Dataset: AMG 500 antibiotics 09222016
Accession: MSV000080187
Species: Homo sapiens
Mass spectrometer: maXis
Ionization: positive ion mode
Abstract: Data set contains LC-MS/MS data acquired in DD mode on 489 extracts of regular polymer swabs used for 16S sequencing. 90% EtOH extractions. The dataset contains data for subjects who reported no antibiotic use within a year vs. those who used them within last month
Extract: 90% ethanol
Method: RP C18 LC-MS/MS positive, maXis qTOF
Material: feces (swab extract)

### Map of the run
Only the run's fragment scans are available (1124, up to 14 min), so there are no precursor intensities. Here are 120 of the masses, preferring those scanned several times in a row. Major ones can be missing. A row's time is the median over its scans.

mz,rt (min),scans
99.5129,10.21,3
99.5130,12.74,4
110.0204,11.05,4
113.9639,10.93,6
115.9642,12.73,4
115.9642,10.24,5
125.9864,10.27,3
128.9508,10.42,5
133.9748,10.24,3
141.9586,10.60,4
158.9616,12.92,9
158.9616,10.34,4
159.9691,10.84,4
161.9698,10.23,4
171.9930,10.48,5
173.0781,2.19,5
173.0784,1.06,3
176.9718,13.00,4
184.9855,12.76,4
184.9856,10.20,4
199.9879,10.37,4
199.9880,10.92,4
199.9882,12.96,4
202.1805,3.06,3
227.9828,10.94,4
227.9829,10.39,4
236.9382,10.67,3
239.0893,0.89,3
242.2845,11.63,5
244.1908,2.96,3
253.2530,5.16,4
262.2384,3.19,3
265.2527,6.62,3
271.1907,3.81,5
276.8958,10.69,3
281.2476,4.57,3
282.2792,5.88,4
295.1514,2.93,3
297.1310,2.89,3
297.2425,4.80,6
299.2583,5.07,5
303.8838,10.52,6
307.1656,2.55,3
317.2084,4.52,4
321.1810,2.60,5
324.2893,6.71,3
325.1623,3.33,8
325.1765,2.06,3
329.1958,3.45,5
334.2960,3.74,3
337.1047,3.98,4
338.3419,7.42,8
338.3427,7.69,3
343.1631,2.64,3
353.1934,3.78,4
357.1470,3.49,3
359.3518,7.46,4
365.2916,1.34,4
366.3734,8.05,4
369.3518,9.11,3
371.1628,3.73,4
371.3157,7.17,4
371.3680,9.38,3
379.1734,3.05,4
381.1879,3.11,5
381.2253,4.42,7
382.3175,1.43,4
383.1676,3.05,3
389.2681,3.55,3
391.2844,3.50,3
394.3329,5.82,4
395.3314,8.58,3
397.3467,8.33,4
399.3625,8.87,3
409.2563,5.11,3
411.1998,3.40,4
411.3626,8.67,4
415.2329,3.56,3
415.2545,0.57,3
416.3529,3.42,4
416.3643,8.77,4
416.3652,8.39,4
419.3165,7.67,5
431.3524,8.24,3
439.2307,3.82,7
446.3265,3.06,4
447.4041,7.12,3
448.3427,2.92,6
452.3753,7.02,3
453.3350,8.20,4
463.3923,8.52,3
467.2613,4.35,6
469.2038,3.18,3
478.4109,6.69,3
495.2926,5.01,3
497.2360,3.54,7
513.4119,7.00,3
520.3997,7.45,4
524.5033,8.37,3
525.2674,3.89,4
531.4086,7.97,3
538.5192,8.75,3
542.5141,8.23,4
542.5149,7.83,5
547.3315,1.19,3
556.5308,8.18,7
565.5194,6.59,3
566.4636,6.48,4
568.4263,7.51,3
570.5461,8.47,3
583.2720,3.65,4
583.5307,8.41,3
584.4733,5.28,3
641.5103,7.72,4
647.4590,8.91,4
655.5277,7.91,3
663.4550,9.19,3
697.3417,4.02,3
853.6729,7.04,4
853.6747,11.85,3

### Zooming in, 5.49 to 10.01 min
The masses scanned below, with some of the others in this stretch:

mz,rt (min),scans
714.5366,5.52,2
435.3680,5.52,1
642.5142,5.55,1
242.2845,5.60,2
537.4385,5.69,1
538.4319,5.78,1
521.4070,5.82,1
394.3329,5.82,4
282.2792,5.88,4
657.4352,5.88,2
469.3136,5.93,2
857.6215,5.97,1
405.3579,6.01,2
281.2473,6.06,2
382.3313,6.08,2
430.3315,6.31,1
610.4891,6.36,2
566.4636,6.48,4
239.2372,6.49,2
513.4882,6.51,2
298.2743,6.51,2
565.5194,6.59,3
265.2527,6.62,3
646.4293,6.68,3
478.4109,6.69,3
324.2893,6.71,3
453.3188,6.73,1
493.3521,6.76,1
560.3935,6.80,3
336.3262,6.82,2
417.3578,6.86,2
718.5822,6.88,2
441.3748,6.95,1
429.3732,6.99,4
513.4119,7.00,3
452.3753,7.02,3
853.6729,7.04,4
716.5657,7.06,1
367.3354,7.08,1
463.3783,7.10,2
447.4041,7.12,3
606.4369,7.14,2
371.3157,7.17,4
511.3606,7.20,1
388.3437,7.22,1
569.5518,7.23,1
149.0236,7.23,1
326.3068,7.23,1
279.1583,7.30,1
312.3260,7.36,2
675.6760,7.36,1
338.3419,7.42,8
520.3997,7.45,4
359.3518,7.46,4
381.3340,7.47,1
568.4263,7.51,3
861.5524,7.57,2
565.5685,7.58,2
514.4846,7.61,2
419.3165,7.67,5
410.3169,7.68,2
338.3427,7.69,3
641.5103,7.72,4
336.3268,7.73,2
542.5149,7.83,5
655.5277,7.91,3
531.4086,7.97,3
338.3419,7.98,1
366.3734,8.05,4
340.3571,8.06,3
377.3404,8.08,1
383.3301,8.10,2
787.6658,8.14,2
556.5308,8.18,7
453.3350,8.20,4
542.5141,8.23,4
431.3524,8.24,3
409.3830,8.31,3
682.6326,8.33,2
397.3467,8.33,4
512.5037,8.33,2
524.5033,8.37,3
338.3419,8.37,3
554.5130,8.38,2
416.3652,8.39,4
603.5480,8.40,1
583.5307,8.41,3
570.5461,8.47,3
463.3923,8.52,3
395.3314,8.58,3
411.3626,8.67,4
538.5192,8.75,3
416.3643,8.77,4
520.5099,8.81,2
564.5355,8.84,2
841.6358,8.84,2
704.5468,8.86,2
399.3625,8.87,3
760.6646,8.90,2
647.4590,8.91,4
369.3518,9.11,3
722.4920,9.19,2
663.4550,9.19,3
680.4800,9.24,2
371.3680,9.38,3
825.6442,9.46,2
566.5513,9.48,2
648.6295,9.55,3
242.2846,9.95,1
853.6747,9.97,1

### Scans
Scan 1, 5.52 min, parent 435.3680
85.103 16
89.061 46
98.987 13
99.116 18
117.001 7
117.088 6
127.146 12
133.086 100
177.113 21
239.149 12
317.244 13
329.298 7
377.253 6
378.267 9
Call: Fragment formulas: 239.149 C10H23O6+, 99.116 C7H15+. Likely formula C24H50O6 ([M+H]+, ion C24H51O6+). Estimated probability 0.90. Likely class: Organooxygen compounds.
Ranked candidates for C24H50O6 [M+H]+:
- CCCCCCCCCCCCCCOCCOCCOCCOCCOCCO (0.39)
- CCCCCCCCOCCOCCOCCOCCOCCOCCCCCC (0.13)
- other (0.48)

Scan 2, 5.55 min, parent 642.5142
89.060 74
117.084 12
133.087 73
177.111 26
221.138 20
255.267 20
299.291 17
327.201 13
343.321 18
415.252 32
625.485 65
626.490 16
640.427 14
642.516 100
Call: Likely formula C33H68O10 ([M+NH4]+, ion C33H72NO10+).

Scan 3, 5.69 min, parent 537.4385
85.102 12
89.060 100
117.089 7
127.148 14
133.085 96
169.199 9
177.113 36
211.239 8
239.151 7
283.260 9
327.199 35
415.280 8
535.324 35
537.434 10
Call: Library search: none. Formula: undetermined. Low-mass fragments fit 127.148 C9H19+, 89.060 C4H9O2+. Possible markers: 89.060 (polyethylene glycol unit).

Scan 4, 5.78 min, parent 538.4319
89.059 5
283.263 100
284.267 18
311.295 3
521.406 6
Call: Fragment formulas: 521.406 C28H57O8+, 283.263 C18H35O2+. [M+NH4]+ of C28H56O8; probably CCCCCCCCCCCCCCCC(=O)OCCOCCOCCOCCOCCOCCO or a near isomer. Estimated probability 0.72. Likely class: Fatty Acyls.

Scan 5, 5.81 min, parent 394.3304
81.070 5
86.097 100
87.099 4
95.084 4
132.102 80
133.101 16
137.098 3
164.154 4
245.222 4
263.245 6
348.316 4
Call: A weak lead: FA 18:2 amide of leucine, C24H43NO3, [M+H]+. This scan alone may not settle the call. Estimated probability 0.60.

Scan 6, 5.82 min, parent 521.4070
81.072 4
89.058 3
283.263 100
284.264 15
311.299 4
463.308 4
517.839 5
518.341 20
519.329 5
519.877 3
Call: Appears at about the same time as scan 4, and the two masses fit one molecule, C28H56O8, as [M+NH4]+ there and [M+H]+ here. [M+H]+ of C28H56O8; a weak lead is CCCCCCCCCCCCCCCC(=O)OCCOCCOCCOCCOCCOCCO or something close to it. Estimated probability 0.63.

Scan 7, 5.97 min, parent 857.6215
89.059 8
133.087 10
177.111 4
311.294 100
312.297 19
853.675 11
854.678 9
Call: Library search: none. Formula: undetermined. Low-mass fragments fit 133.087 C6H13O3+, 89.059 C4H9O2+.

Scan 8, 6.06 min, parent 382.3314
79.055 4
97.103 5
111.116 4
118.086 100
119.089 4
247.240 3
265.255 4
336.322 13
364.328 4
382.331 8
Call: A weak lead: FA 18:1 amide of valine, C23H43NO3, [M+H]+. This scan alone may not settle the call. Estimated probability 0.69.

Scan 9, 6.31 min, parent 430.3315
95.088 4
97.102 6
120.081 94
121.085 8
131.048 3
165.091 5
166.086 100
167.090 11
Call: Fragment formulas: 166.086 C9H12NO2+, 120.081 C8H10N+. A weak lead: FA 18:1 amide of phenylalanine, C27H43NO3, [M+H]+. Estimated probability 0.52.

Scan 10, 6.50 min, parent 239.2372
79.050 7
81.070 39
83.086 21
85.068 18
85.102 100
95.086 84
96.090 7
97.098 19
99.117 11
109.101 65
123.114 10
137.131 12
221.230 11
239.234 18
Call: Fragments: 95.086 C7H11+, 85.102 C6H13+. Composition C16H31O+; not identified further. Estimated probability 1.00.

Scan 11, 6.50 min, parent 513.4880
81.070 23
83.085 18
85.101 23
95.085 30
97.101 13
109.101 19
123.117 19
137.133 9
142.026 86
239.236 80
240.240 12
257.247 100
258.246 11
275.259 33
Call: Assigned ions: 275.259 C16H35O3+, 239.236 C16H31O+, 95.085 C7H11+, 81.070 C6H9+. Best ion formula, uncertain: C32H65O4+. Estimated probability 0.76.

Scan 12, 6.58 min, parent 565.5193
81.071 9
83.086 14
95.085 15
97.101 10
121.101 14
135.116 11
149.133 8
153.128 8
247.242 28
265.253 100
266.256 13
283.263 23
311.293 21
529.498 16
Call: Fragments: 265.253 C18H33O+, 247.242 C18H31+. Composition C36H69O4+; not identified further. Estimated probability 1.00.

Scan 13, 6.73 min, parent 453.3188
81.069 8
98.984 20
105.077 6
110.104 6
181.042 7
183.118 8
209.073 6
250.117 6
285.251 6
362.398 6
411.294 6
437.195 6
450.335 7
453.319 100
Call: Best ion formula, uncertain: C24H46NaO6+. Another ion of the same compound would help confirm this.

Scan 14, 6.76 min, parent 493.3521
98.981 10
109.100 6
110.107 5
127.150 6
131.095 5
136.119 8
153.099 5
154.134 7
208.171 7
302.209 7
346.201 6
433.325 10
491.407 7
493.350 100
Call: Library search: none. Formula: undetermined. Low-mass fragments fit 154.134 C8H16N3+.

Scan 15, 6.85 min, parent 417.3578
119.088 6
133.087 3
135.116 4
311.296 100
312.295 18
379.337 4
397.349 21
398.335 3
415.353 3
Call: Likely formula C24H48O5 ([M+H]+, ion C24H49O5+).

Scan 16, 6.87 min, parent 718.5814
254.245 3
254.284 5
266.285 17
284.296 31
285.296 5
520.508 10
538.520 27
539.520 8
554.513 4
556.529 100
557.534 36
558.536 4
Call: Fragments: 556.529 C34H70NO4+, 284.296 C18H38NO+. Lipid HexCer 34:0;O3 (C40H79NO9, [M+H]+); chains and positions are not fixed. Estimated probability 0.96.

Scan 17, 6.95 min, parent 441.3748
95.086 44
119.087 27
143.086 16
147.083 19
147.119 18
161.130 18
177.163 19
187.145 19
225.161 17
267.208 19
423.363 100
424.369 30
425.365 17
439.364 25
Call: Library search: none. Formula: undetermined. Low-mass fragments fit 143.086 C11H11+, 95.086 C7H11+.

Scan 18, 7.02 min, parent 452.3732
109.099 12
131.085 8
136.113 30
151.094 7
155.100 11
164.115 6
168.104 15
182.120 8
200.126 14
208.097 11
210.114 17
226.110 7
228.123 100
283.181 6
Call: Assigned product ions: 228.123 C11H18NO4+, 208.097 C11H14NO3+, 136.113 C9H14N+. Composition C27H50NO4+; not identified further. Estimated probability 0.96.

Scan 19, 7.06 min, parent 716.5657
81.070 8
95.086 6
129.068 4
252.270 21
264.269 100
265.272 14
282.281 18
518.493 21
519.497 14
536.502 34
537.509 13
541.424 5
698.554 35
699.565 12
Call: Assigned product ions: 518.493 C34H64NO2+, 264.269 C18H34N+, 252.270 C17H34N+. Likely formula C40H77NO9 ([M+H]+, ion C40H78NO9+). Estimated probability 0.95. Likely class: Sphingolipids.

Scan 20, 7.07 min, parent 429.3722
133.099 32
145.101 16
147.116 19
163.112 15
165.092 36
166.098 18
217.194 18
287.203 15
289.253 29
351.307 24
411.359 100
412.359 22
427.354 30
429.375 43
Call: Peaks explained: 289.253 C20H33O+, 165.092 C10H13O2+, 163.112 C11H15O+, 145.101 C11H13+. Best ion formula, uncertain: C29H49O2+.

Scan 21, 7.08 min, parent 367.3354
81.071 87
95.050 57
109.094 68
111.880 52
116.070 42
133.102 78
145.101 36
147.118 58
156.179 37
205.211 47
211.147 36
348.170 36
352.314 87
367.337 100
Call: Assigned product ions: 147.118 C11H15+, 145.101 C11H13+, 133.102 C10H13+, 81.071 C6H9+. Best ion formula, uncertain: C27H43+.

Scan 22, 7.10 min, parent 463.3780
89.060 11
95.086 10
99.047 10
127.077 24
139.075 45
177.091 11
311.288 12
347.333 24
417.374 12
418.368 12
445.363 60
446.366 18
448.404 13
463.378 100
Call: Assigned product ions: 417.374 C28H49O2+, 177.091 C11H13O2+, 139.075 C8H11O2+. Best ion formula, uncertain: C29H51O4+.

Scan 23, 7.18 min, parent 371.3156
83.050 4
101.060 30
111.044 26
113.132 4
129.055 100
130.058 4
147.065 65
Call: Fragments: 147.065 C6H11O4+, 129.055 C6H9O3+, 111.044 C6H7O2+, 101.060 C5H9O2+. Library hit: Di(2-ethylhexyl) adipate; C22H42O4; [M+H]+; CCCCC(CC)COC(=O)CCCCC(=O)OCC(CC)CCCC. A positional isomer or stereoisomer could give the same spectrum. Belongs to Lipids and lipid-like molecules / Fatty Acyls.

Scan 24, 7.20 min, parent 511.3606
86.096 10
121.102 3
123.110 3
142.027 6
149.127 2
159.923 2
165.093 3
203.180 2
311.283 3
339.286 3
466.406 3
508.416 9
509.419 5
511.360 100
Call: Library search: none. Formula: undetermined. Low-mass fragments fit 121.102 C9H13+, 86.096 C5H12N+. Possible markers: 86.096 (leucine or isoleucine immonium).

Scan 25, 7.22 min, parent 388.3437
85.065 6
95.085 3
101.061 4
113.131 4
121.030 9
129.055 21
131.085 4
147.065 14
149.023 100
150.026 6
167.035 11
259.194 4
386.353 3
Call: Elutes with scan 23, and together they fit one molecule, C22H42O4, as [M+H]+ there and [M+NH4]+ here. From this scan alone: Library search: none. Formula: undetermined. Low-mass fragments fit 129.055 C6H9O3+, 85.065 C5H9O+.

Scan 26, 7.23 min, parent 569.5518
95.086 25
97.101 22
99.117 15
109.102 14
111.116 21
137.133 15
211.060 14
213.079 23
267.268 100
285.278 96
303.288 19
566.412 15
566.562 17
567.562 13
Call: Best ion formula, uncertain: C36H73O4+. This scan alone may not settle the call.

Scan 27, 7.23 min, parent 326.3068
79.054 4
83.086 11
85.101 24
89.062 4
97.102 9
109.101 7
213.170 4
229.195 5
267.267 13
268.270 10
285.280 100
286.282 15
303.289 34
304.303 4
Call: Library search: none. Formula: undetermined. Low-mass fragments fit 109.101 C8H13+, 85.101 C6H13+, 83.086 C6H11+.

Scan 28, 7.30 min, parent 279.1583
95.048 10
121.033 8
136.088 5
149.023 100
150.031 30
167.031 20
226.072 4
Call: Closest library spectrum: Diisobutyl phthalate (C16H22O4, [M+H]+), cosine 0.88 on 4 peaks; too weak to name it. Ranked ion formulas (unconfirmed): C16H23O4+, score 0.17. Low-mass fragments fit 150.031 C6H4N3O2+, 149.023 C8H5O3+. Possible markers: 149.023 (phthalate).

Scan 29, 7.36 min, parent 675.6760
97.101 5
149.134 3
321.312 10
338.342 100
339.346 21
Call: Fragment formulas: 338.342 C22H44NO+, 97.101 C7H13+. Composition C44H87N2O2+; not identified further. Estimated probability 0.99. Likely class: Fatty Acyls.

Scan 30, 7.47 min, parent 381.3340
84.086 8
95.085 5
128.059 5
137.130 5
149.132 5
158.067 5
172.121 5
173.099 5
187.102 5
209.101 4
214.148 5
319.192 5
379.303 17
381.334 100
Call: Best ion formula, uncertain: C22H46NaO3+. Another ion of the same compound would help confirm this.

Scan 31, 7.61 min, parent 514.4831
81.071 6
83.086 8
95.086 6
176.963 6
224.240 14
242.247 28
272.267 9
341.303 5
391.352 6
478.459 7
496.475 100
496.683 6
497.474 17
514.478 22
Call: Best ion formula, uncertain: C31H64NO4+. The call may need more than this one scan.

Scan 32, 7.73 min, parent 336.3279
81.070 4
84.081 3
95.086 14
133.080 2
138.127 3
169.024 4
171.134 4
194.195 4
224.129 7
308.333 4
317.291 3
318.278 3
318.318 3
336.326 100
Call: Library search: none. Formula: undetermined. Precursor loses H2O to 318.318, CO to 308.333. Low-mass fragments fit 81.070 C6H9+.

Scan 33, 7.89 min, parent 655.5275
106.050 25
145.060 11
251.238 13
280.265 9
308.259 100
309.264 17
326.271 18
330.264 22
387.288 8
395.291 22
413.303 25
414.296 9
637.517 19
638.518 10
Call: Fragment formulas: 395.291 C22H39N2O4+, 330.264 C18H36NO4+, 308.259 C19H34NO2+, 106.050 C3H8NO3+. Likely formula C37H70N2O7 ([M+H]+, ion C37H71N2O7+). Estimated probability 0.94. Likely class: Carboxylic acids and derivatives.
Ranked candidates for C37H70N2O7 [M+H]+:
- CC(C)CCCCCCCCCCCC(=O)OC(CCCCCCCCCCCC(C)C)CC(=O)NCC(=O)NC(CO)C(=O)O (0.49)
- NAGlySer 15:0/17:0, CCCCCCCCCCCCCCC(=O)OC(CCCCCCCC)CCCCCCCC(=O)NCC(=O)NC(CO)C(=O)O (0.05)
- other (0.46)

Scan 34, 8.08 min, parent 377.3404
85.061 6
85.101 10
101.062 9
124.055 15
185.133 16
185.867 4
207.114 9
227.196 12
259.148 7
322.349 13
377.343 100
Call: Best ion formula, uncertain: C25H45O2+. This scan alone may not settle the call.

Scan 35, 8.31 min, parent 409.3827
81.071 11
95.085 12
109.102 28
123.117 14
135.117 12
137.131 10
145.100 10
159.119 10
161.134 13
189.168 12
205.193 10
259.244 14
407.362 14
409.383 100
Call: Fragment formulas: 135.117 C10H15+, 123.117 C9H15+, 109.102 C8H13+, 95.085 C7H11+. Composition C30H49+; not identified further.

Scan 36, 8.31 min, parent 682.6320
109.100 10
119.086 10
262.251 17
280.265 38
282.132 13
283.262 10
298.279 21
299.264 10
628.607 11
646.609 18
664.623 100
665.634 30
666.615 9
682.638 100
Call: Likely formula C42H83NO5 ([M+H]+, ion C42H84NO5+). This scan alone may not settle the call. Estimated probability 0.79.

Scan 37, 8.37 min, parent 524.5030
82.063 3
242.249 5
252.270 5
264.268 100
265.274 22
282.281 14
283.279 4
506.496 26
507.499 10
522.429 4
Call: Assigned ions: 506.496 C33H64NO2+, 264.268 C18H34N+. Level 3: Cer 18:1;O2/15:0 | C33H65NO3 | [M+H]+.

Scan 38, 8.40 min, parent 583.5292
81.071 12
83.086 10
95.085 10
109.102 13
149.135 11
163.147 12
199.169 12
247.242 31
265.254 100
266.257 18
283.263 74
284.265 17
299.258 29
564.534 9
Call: Likely formula C36H70O5 ([M+H]+, ion C36H71O5+). Estimated probability 0.94. Likely class: Fatty Acyls.
Ranked candidates for C36H70O5 [M+H]+:
- 12-(12-hydroxyoctadecanoyloxy)octadecanoic acid, CCCCCCC(O)CCCCCCCCCCC(=O)OC(CCCCCC)CCCCCCCCCCC(=O)O (0.13)
- 12-(7-hydroxyoctadecanoyloxy)octadecanoic acid, CCCCCCCCCCCC(O)CCCCCC(=O)OC(CCCCCC)CCCCCCCCCCC(=O)O (0.06)
- other (0.81)

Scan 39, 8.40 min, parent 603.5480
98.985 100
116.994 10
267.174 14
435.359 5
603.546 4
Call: Likely formula C36H75O4P ([M+H]+, ion C36H76O4P+). Estimated probability 0.98.
Ranked candidates for C36H75O4P [M+H]+:
- tridodecyl phosphate, CCCCCCCCCCCCOP(=O)(OCCCCCCCCCCCC)OCCCCCCCCCCCC (0.45)
- tris(2-butyloctyl) phosphate, CCCCCCC(CCCC)COP(=O)(OCC(CCCC)CCCCCC)OCC(CCCC)CCCCCC (0.06)
- tris(10-methylundecyl) phosphate, CC(C)CCCCCCCCCOP(=O)(OCCCCCCCCCC(C)C)OCCCCCCCCCC(C)C (0.06)
- tris(2,6,8-trimethylnonyl) phosphate, CC(C)CC(C)CCCC(C)COP(=O)(OCC(C)CCCC(C)CC(C)C)OCC(C)CCCC(C)CC(C)C (0.05)
- other (0.38)

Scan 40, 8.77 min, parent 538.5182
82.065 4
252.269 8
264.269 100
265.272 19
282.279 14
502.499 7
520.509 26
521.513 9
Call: Peaks explained: 520.509 C34H66NO2+, 282.279 C18H36NO+, 264.269 C18H34N+. [M+H]+ of Cer 18:1;O2/16:0, C34H67NO3 (rule-based lipid annotation).

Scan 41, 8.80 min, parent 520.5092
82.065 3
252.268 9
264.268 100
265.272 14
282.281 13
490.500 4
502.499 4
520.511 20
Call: Appears at about the same time as scan 40, and the two masses fit one molecule, C34H67NO3, as [M+H]+ there and [M+H-H2O]+ here. That would make the ion C34H66NO2+.

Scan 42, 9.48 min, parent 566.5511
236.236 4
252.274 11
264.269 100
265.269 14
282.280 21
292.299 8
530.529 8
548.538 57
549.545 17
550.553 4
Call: Assigned ions: 282.280 C18H36NO+, 264.269 C18H34N+. [M+H]+ of Cer 18:1;O2/18:0, C36H71NO3 (rule-based lipid annotation).

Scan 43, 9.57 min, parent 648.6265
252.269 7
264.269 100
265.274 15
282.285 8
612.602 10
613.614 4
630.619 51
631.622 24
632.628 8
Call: Peaks explained: 630.619 C42H80NO2+, 264.269 C18H34N+. A weak lead: Cer 42:2;O2, C42H81NO3, [M+H]+. Estimated probability 0.59.

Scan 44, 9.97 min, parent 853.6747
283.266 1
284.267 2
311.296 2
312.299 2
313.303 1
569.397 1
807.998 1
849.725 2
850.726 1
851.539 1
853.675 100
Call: Composition C48H94NaO10+; not identified further. Another ion of the same compound would help confirm this.

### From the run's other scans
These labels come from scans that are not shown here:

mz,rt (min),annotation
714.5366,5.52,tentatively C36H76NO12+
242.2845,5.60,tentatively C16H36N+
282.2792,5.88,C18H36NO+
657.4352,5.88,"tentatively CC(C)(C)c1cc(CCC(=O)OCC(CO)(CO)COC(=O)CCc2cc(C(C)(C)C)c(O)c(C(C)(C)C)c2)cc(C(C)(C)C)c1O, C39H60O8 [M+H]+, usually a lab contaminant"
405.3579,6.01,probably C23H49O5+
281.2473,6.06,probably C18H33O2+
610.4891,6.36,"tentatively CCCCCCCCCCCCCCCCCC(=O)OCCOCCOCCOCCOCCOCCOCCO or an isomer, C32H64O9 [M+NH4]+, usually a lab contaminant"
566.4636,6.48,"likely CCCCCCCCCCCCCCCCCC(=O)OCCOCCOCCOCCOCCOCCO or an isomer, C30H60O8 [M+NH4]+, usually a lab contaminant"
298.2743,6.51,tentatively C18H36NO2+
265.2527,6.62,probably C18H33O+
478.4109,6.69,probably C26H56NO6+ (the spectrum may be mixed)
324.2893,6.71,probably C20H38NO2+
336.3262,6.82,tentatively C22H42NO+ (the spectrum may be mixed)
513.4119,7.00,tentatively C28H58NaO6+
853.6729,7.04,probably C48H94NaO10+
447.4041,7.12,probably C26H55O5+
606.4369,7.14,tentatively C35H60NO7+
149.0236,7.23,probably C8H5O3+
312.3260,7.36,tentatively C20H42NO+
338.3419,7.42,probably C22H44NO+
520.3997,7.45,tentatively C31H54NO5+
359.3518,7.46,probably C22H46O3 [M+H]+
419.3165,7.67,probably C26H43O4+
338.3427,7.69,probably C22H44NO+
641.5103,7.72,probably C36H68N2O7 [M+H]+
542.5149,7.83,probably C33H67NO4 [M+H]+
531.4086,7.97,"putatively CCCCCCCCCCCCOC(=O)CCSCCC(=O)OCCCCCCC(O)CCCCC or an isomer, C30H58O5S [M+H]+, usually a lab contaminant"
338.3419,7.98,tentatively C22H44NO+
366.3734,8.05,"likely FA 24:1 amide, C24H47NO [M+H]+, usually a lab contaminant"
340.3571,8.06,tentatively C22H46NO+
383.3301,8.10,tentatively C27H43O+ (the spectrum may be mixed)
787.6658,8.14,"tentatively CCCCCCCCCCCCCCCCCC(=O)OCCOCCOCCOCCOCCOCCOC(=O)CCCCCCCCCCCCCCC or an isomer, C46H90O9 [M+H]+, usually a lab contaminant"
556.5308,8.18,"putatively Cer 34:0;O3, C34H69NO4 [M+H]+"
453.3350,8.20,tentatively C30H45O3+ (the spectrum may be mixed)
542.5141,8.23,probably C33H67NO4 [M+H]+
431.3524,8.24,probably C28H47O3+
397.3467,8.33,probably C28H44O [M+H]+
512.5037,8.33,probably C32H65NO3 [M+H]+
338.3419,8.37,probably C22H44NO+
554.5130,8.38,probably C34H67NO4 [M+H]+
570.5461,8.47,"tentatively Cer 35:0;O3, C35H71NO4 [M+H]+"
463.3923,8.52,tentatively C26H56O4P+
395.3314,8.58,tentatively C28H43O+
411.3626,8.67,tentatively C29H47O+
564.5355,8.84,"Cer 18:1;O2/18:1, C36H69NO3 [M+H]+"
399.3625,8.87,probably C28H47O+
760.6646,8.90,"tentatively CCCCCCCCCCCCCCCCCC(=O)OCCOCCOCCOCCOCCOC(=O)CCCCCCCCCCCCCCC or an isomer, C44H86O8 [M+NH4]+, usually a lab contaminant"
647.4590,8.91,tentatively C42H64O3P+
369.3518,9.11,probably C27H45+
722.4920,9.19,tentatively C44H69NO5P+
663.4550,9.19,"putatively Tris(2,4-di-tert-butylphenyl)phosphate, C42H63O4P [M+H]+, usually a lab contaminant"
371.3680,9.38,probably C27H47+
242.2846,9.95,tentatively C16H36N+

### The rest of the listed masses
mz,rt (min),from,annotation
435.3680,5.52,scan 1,"probably C24H50O6 [M+H]+, in a PEG-type series, so probably a contaminant"
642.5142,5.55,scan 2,probably C33H68O10 [M+NH4]+
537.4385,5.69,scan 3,unassigned
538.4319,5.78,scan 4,"likely CCCCCCCCCCCCCCCC(=O)OCCOCCOCCOCCOCCOCCO or an isomer, C28H56O8 [M+NH4]+, usually a lab contaminant"
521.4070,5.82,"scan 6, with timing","probably [M+H]+ of the molecule that gives 538.4319 (likely CCCCCCCCCCCCCCCC(=O)OCCOCCOCCOCCOCCOCCO or an isomer), usually a lab contaminant"
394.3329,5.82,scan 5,"tentatively FA 18:2 amide of leucine, C24H43NO3 [M+H]+"
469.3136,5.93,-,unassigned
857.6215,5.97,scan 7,unassigned
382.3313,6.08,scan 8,"tentatively FA 18:1 amide of valine, C23H43NO3 [M+H]+"
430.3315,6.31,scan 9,"tentatively FA 18:1 amide of phenylalanine, C27H43NO3 [M+H]+"
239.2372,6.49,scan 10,C16H31O+
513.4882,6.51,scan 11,tentatively C32H65O4+
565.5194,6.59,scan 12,C36H69O4+
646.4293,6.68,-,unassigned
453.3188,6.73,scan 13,tentatively C24H46NaO6+
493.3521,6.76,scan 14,unassigned
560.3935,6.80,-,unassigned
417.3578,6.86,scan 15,probably C24H48O5 [M+H]+
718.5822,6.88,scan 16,"HexCer 34:0;O3, C40H79NO9 [M+H]+"
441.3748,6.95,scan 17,unassigned
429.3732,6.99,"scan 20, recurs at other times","tentatively C29H49O2+ (perhaps background, or a peak's tail)"
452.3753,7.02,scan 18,C27H50NO4+
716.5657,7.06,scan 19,probably C40H77NO9 [M+H]+
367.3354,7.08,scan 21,tentatively C27H43+
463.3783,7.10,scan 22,tentatively C29H51O4+
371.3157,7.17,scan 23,"putatively Di(2-ethylhexyl) adipate, C22H42O4 [M+H]+, usually a lab contaminant"
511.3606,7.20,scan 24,unassigned
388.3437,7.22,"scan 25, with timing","probably [M+NH4]+ of the molecule that gives 371.3157 (putatively Di(2-ethylhexyl) adipate), usually a lab contaminant"
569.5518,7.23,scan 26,tentatively C36H73O4+
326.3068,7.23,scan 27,unassigned
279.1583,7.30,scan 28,unassigned
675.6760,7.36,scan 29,C44H87N2O2+
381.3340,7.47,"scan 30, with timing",probably [M+Na]+ of the molecule that gives 359.3518 (C22H46O3)
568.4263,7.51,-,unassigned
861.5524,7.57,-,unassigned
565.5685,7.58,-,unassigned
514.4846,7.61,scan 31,tentatively C31H64NO4+
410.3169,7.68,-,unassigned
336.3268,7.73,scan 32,unassigned
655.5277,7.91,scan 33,probably C37H70N2O7 [M+H]+
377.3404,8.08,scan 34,tentatively C25H45O2+
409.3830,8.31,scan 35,probably C30H49+
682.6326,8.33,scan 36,probably C42H83NO5 [M+H]+
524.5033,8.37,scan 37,"Cer 18:1;O2/15:0, C33H65NO3 [M+H]+"
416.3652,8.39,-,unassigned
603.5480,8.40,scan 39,probably C36H75O4P [M+H]+
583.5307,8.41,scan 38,probably C36H70O5 [M+H]+
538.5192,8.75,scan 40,"Cer 18:1;O2/16:0, C34H67NO3 [M+H]+"
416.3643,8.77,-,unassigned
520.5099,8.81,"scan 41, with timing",probably [M+H-H2O]+ of the molecule that gives 538.5192 (Cer 18:1;O2/16:0)
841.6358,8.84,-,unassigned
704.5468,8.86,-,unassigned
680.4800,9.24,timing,"probably [M+NH4]+ of the molecule that gives 663.4550 (putatively Tris(2,4-di-tert-butylphenyl)phosphate), usually a lab contaminant"
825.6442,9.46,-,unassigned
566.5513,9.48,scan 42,"Cer 18:1;O2/18:0, C36H71NO3 [M+H]+"
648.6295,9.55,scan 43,"tentatively Cer 42:2;O2, C42H81NO3 [M+H]+"
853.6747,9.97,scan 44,probably C48H94NaO10+

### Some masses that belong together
- At 5.78 min, 2 masses probably come from one molecule, likely CCCCCCCCCCCCCCCC(=O)OCCOCCOCCOCCOCCOCCO or an isomer (C28H56O8), usually a lab contaminant: 538.4319 [M+NH4]+ and 521.4070 [M+H]+.
- At 7.17 min, 2 masses probably come from one molecule, putatively Di(2-ethylhexyl) adipate (C22H42O4), usually a lab contaminant: 371.3157 [M+H]+ and 388.3437 [M+NH4]+.
- At 7.46 min, 2 masses probably come from one molecule, C22H46O3: 359.3518 [M+H]+ and 381.3340 [M+Na]+.
- At 8.75 min, 2 masses probably come from one molecule, Cer 18:1;O2/16:0 (C34H67NO3): 538.5192 [M+H]+ and 520.5099 [M+H-H2O]+.
- At 9.19 min, 2 masses probably come from one molecule, putatively Tris(2,4-di-tert-butylphenyl)phosphate (C42H63O4P), usually a lab contaminant: 663.4550 [M+H]+ and 680.4800 [M+NH4]+.